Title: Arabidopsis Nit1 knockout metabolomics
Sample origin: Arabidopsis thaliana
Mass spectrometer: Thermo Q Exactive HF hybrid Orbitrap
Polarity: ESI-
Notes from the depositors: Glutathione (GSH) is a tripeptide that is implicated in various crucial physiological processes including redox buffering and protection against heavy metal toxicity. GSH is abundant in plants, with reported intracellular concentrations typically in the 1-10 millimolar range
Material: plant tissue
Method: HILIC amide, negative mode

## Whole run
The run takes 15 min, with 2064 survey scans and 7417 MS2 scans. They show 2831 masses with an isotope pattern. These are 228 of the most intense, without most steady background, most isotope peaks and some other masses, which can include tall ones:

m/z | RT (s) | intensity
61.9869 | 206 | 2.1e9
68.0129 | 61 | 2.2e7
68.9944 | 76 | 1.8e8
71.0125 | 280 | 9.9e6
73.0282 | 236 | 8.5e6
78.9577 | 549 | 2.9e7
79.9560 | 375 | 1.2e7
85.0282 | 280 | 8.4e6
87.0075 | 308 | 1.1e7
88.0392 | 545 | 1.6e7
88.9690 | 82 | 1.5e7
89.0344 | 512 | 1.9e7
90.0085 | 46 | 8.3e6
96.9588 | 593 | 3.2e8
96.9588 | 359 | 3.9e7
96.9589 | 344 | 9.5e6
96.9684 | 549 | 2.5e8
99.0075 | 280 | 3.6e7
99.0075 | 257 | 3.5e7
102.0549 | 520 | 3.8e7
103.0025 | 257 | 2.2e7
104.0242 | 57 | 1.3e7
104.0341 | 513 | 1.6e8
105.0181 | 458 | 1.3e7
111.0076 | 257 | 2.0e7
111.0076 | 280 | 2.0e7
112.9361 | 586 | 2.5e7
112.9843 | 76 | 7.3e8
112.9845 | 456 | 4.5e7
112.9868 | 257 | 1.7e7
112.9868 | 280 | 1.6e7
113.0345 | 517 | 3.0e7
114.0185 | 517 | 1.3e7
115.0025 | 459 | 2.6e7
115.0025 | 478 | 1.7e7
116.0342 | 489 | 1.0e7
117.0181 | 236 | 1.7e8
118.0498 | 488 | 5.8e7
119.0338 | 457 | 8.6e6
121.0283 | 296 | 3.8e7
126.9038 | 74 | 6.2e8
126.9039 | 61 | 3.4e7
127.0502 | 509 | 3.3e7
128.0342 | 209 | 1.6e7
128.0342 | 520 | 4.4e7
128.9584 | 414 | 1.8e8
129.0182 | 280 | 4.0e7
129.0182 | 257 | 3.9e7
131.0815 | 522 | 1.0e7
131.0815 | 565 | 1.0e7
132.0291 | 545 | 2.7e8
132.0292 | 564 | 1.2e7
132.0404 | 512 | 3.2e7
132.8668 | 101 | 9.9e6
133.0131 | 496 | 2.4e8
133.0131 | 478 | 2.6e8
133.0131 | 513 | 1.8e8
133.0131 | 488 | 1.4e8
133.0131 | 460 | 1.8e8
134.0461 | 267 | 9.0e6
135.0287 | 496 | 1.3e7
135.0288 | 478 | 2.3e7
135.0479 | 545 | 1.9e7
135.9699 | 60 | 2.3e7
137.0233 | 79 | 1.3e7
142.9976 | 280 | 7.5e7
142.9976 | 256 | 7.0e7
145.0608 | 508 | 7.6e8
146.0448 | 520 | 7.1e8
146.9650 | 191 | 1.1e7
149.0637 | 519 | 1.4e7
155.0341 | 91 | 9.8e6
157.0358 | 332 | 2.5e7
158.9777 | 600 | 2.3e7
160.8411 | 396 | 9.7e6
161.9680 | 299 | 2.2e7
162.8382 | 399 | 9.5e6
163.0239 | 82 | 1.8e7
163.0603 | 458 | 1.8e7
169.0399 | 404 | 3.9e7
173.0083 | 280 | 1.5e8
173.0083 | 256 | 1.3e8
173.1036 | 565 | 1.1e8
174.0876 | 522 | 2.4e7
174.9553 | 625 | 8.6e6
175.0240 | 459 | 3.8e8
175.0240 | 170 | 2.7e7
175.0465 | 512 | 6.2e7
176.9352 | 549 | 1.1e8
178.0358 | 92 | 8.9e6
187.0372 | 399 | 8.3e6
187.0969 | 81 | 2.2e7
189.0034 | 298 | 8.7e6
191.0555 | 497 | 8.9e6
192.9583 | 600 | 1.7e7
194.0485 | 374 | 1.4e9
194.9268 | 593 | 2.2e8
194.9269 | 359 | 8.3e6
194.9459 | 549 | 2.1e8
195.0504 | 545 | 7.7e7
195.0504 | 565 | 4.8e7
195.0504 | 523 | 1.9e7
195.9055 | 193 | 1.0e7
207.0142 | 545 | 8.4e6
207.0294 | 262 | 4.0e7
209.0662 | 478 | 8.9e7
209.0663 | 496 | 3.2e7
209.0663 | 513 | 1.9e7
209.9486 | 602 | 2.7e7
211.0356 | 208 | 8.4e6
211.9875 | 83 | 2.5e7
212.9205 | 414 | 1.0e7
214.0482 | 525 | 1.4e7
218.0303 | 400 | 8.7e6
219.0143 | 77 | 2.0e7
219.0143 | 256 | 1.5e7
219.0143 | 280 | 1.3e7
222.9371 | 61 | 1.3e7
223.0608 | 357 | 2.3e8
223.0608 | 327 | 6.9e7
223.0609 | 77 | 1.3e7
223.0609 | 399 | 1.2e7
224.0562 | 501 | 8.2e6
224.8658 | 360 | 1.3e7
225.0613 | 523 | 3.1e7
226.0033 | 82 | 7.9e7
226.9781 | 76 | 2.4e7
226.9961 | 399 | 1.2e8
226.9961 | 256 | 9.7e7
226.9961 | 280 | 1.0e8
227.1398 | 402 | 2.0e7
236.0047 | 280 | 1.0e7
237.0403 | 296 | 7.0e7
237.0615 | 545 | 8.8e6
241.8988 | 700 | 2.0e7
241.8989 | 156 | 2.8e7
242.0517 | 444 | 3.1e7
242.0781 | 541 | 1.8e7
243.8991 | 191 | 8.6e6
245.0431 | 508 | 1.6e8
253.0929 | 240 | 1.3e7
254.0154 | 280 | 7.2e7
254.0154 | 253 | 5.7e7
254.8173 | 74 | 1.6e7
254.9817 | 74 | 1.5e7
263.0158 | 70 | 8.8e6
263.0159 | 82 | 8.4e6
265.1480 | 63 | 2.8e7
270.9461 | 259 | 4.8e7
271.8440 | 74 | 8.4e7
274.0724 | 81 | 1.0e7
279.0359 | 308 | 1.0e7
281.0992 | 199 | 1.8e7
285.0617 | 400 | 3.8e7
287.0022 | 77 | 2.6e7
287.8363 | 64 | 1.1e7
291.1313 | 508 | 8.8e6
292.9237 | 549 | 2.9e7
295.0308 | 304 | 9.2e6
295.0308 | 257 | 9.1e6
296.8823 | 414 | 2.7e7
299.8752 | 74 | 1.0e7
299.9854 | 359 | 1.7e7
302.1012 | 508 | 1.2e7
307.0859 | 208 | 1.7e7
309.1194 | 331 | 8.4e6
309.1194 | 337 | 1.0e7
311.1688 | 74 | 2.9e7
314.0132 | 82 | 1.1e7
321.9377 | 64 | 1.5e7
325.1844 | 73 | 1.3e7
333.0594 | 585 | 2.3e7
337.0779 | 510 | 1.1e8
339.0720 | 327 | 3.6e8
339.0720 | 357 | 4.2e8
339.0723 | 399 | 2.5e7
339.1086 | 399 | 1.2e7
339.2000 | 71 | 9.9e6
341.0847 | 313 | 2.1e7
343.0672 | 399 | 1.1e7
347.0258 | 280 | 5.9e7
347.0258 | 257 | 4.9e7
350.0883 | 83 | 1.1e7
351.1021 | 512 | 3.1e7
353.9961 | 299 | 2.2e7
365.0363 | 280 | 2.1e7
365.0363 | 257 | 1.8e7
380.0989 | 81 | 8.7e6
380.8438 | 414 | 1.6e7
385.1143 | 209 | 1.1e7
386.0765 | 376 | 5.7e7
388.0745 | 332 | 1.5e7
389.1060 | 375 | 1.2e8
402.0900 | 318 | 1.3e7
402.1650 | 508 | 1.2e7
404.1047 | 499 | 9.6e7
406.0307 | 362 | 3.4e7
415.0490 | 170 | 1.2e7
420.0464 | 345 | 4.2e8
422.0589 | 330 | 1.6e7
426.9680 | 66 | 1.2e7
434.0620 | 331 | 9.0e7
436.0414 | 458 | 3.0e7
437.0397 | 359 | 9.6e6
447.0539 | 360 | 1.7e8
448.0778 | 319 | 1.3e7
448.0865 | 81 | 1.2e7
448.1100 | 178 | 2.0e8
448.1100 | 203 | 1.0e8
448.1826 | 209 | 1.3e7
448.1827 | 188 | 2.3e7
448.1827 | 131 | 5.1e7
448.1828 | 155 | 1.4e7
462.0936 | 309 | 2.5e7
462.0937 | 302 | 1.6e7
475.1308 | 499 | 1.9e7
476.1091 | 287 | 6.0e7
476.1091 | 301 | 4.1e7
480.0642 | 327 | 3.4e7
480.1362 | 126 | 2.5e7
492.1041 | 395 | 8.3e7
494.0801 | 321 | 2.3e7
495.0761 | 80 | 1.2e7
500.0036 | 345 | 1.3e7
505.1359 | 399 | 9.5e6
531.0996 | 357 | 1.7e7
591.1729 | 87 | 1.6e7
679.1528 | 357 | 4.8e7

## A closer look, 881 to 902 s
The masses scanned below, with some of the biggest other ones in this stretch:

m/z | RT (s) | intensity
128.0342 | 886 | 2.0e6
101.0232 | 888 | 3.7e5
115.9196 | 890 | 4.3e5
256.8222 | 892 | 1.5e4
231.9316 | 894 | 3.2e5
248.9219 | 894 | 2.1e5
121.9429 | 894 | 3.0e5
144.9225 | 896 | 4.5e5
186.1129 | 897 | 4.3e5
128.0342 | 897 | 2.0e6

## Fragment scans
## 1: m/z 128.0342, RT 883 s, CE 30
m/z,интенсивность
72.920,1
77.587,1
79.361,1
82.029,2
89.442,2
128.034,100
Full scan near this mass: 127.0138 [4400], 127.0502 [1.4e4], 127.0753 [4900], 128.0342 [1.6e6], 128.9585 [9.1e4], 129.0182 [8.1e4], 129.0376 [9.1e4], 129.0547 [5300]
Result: The ion is C5H6NO3-. This scan alone may not settle the call.

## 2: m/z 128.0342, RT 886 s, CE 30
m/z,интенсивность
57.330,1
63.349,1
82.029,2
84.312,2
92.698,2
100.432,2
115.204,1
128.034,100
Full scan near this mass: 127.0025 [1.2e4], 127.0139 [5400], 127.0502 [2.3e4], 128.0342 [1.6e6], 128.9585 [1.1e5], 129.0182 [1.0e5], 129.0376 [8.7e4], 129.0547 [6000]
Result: The ion is C5H6NO3-. This scan alone may not settle the call.

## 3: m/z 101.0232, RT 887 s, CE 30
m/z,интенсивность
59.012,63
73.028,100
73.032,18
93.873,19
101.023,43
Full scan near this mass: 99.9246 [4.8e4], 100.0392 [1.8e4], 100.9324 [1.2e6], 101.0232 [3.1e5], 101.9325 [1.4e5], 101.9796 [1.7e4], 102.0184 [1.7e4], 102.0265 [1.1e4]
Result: Best ion formula, uncertain: C4H5O3-. The spectrum may be mixed.
Peak formulas, by exact mass: 101.023 C4H5O3- precursor | 73.028 C3H5O2- loss of CO | 59.012 C2H3O2- loss of C2H2O

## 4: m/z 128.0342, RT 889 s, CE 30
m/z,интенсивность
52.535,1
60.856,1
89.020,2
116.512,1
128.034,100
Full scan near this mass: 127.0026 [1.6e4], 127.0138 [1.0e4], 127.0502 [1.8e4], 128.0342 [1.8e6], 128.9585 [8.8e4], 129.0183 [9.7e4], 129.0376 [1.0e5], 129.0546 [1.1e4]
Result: The ion is C5H6NO3-. This scan alone may not settle the call.

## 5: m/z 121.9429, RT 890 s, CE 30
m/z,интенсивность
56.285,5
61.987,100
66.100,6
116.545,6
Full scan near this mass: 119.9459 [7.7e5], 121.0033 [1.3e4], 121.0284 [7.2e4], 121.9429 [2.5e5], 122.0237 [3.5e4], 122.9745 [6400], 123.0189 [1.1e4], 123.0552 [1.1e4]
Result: Likely inorganic or metal-containing ion. This scan alone may not settle the call.

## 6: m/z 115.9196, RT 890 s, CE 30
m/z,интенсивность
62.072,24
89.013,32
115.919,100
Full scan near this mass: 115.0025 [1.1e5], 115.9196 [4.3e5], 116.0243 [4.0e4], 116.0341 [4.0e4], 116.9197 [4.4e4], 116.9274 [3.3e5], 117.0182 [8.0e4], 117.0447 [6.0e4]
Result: Likely inorganic or metal-containing ion. This scan alone may not settle the call.

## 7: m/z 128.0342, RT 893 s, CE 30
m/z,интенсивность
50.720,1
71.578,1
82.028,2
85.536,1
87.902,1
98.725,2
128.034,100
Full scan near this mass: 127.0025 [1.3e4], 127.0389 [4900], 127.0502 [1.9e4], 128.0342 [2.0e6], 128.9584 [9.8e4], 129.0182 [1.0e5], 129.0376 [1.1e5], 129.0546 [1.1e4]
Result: The ion is C5H6NO3-. This scan alone may not settle the call.

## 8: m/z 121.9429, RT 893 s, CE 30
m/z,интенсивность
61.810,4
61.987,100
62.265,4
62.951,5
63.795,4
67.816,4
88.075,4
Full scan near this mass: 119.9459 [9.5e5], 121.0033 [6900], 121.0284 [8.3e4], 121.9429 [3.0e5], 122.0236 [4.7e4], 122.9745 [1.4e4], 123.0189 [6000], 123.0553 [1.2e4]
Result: Likely inorganic or metal-containing ion. This scan alone may not settle the call.

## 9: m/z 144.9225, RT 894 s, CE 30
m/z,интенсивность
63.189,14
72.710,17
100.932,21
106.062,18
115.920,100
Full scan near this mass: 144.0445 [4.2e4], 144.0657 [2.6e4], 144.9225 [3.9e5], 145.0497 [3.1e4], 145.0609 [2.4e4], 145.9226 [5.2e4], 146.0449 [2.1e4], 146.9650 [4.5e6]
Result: Likely inorganic or metal-containing ion. This scan alone may not settle the call.

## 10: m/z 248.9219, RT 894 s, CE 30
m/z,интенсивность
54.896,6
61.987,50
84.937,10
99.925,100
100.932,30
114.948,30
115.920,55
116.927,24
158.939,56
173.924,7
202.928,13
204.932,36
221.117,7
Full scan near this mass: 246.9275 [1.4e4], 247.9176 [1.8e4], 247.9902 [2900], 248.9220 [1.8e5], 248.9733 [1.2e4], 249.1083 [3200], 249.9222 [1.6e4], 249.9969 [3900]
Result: Likely inorganic or metal-containing ion.

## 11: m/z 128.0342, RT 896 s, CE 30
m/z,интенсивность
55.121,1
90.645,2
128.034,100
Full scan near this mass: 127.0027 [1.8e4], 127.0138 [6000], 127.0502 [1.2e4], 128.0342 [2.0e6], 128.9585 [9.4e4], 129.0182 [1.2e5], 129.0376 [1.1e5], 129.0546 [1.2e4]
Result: The ion is C5H6NO3-. This scan alone may not settle the call.

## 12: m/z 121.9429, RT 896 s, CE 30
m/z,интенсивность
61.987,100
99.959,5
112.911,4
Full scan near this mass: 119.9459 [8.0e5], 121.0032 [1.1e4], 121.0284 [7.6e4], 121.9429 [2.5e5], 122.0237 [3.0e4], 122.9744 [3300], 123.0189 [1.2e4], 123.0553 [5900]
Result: Likely inorganic or metal-containing ion. This scan alone may not settle the call.

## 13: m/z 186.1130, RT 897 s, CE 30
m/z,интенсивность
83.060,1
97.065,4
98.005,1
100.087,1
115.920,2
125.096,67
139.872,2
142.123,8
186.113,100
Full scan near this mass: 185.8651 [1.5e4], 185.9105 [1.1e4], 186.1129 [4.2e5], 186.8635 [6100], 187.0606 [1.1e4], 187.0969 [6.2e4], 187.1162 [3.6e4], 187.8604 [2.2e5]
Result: [M-H]- of C9H17NO3; best candidate, uncertain: 9-amino-9-oxononanoic acid, NC(=O)CCCCCCCC(=O)O. Likely class: Fatty Acyls.
Peak formulas, by exact mass: 186.113 C9H16NO3- precursor | 142.123 C8H16NO- loss of CO2 | 125.096 C8H13O- loss of CH3NO2 | 97.065 C6H9O- loss of C3H7NO2
Structure candidates for C9H17NO3 [M-H]-, most likely first: 9-amino-9-oxononanoic acid, NC(=O)CCCCCCCC(=O)O (0.50) | 8-amino-2-methyl-8-oxooctanoic acid, CC(CCCCCC(N)=O)C(=O)O (0.04) | none of these (0.46)

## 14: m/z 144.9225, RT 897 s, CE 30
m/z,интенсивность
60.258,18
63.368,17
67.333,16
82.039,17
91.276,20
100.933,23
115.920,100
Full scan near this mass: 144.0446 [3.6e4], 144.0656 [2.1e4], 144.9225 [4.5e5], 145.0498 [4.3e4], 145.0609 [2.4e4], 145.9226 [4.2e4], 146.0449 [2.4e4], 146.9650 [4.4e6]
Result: Likely inorganic or metal-containing ion. This scan alone may not settle the call.

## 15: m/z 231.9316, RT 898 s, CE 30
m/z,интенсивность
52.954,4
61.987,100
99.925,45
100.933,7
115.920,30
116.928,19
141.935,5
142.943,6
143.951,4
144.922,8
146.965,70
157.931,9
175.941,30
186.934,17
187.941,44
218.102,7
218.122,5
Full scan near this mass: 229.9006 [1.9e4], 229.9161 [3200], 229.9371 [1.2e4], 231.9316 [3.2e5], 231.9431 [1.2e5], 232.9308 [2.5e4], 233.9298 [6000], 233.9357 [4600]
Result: Likely inorganic or metal-containing ion.

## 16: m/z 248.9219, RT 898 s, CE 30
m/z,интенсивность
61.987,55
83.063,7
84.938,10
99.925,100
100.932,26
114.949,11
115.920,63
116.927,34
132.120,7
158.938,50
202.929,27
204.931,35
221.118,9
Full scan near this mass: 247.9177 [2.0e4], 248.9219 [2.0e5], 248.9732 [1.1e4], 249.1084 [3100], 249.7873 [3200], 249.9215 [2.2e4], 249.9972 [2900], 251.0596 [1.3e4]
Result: Likely inorganic or metal-containing ion.

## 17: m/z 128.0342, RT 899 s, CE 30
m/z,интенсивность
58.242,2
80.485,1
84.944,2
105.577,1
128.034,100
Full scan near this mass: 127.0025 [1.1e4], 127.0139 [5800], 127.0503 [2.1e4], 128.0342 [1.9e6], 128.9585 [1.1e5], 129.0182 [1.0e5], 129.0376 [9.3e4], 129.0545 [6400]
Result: Best ion formula, uncertain: C5H6NO3-. This scan alone may not settle the call.

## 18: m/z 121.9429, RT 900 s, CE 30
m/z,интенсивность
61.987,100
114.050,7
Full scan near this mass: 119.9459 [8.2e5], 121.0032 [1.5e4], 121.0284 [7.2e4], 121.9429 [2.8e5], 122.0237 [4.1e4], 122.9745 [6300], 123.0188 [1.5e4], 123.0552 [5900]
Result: Likely inorganic or metal-containing ion. This scan alone may not settle the call.

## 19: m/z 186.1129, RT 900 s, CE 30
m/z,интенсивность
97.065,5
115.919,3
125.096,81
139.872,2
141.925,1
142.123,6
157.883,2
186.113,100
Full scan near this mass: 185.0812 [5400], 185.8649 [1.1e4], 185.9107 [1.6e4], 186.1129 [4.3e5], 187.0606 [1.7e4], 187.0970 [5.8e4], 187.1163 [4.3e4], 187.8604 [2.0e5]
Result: [M-H]- of C9H17NO3; best candidate, uncertain: 9-amino-9-oxononanoic acid, NC(=O)CCCCCCCC(=O)O. Likely class: Fatty Acyls.
Peak formulas, by exact mass: 186.113 C9H16NO3- precursor | 142.123 C8H16NO- loss of CO2 | 125.096 C8H13O- loss of CH3NO2 | 97.065 C6H9O- loss of C3H7NO2
Structure candidates for C9H17NO3 [M-H]-, most likely first: 9-amino-9-oxononanoic acid, NC(=O)CCCCCCCC(=O)O (0.50) | 8-amino-2-methyl-8-oxooctanoic acid, CC(CCCCCC(N)=O)C(=O)O (0.04) | none of these (0.46)

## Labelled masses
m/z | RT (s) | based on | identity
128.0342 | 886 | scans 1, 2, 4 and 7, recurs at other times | probably C5H6NO3- (perhaps background, or a peak's tail)
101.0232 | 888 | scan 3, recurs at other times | tentatively C4H5O3- (the spectrum may be mixed) (perhaps background, or a peak's tail)
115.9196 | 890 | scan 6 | probably an inorganic or metal-containing ion
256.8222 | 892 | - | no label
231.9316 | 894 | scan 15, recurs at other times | probably an inorganic or metal-containing ion (perhaps background, or a peak's tail)
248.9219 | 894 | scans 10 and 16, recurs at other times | probably an inorganic or metal-containing ion (perhaps background, or a peak's tail)
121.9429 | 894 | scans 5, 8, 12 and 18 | probably an inorganic or metal-containing ion
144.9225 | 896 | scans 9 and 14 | probably an inorganic or metal-containing ion
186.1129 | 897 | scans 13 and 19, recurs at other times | tentatively 9-amino-9-oxononanoic acid, C9H17NO3 [M-H]- (perhaps background, or a peak's tail)
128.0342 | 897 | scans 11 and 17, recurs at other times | probably C5H6NO3- (perhaps background, or a peak's tail)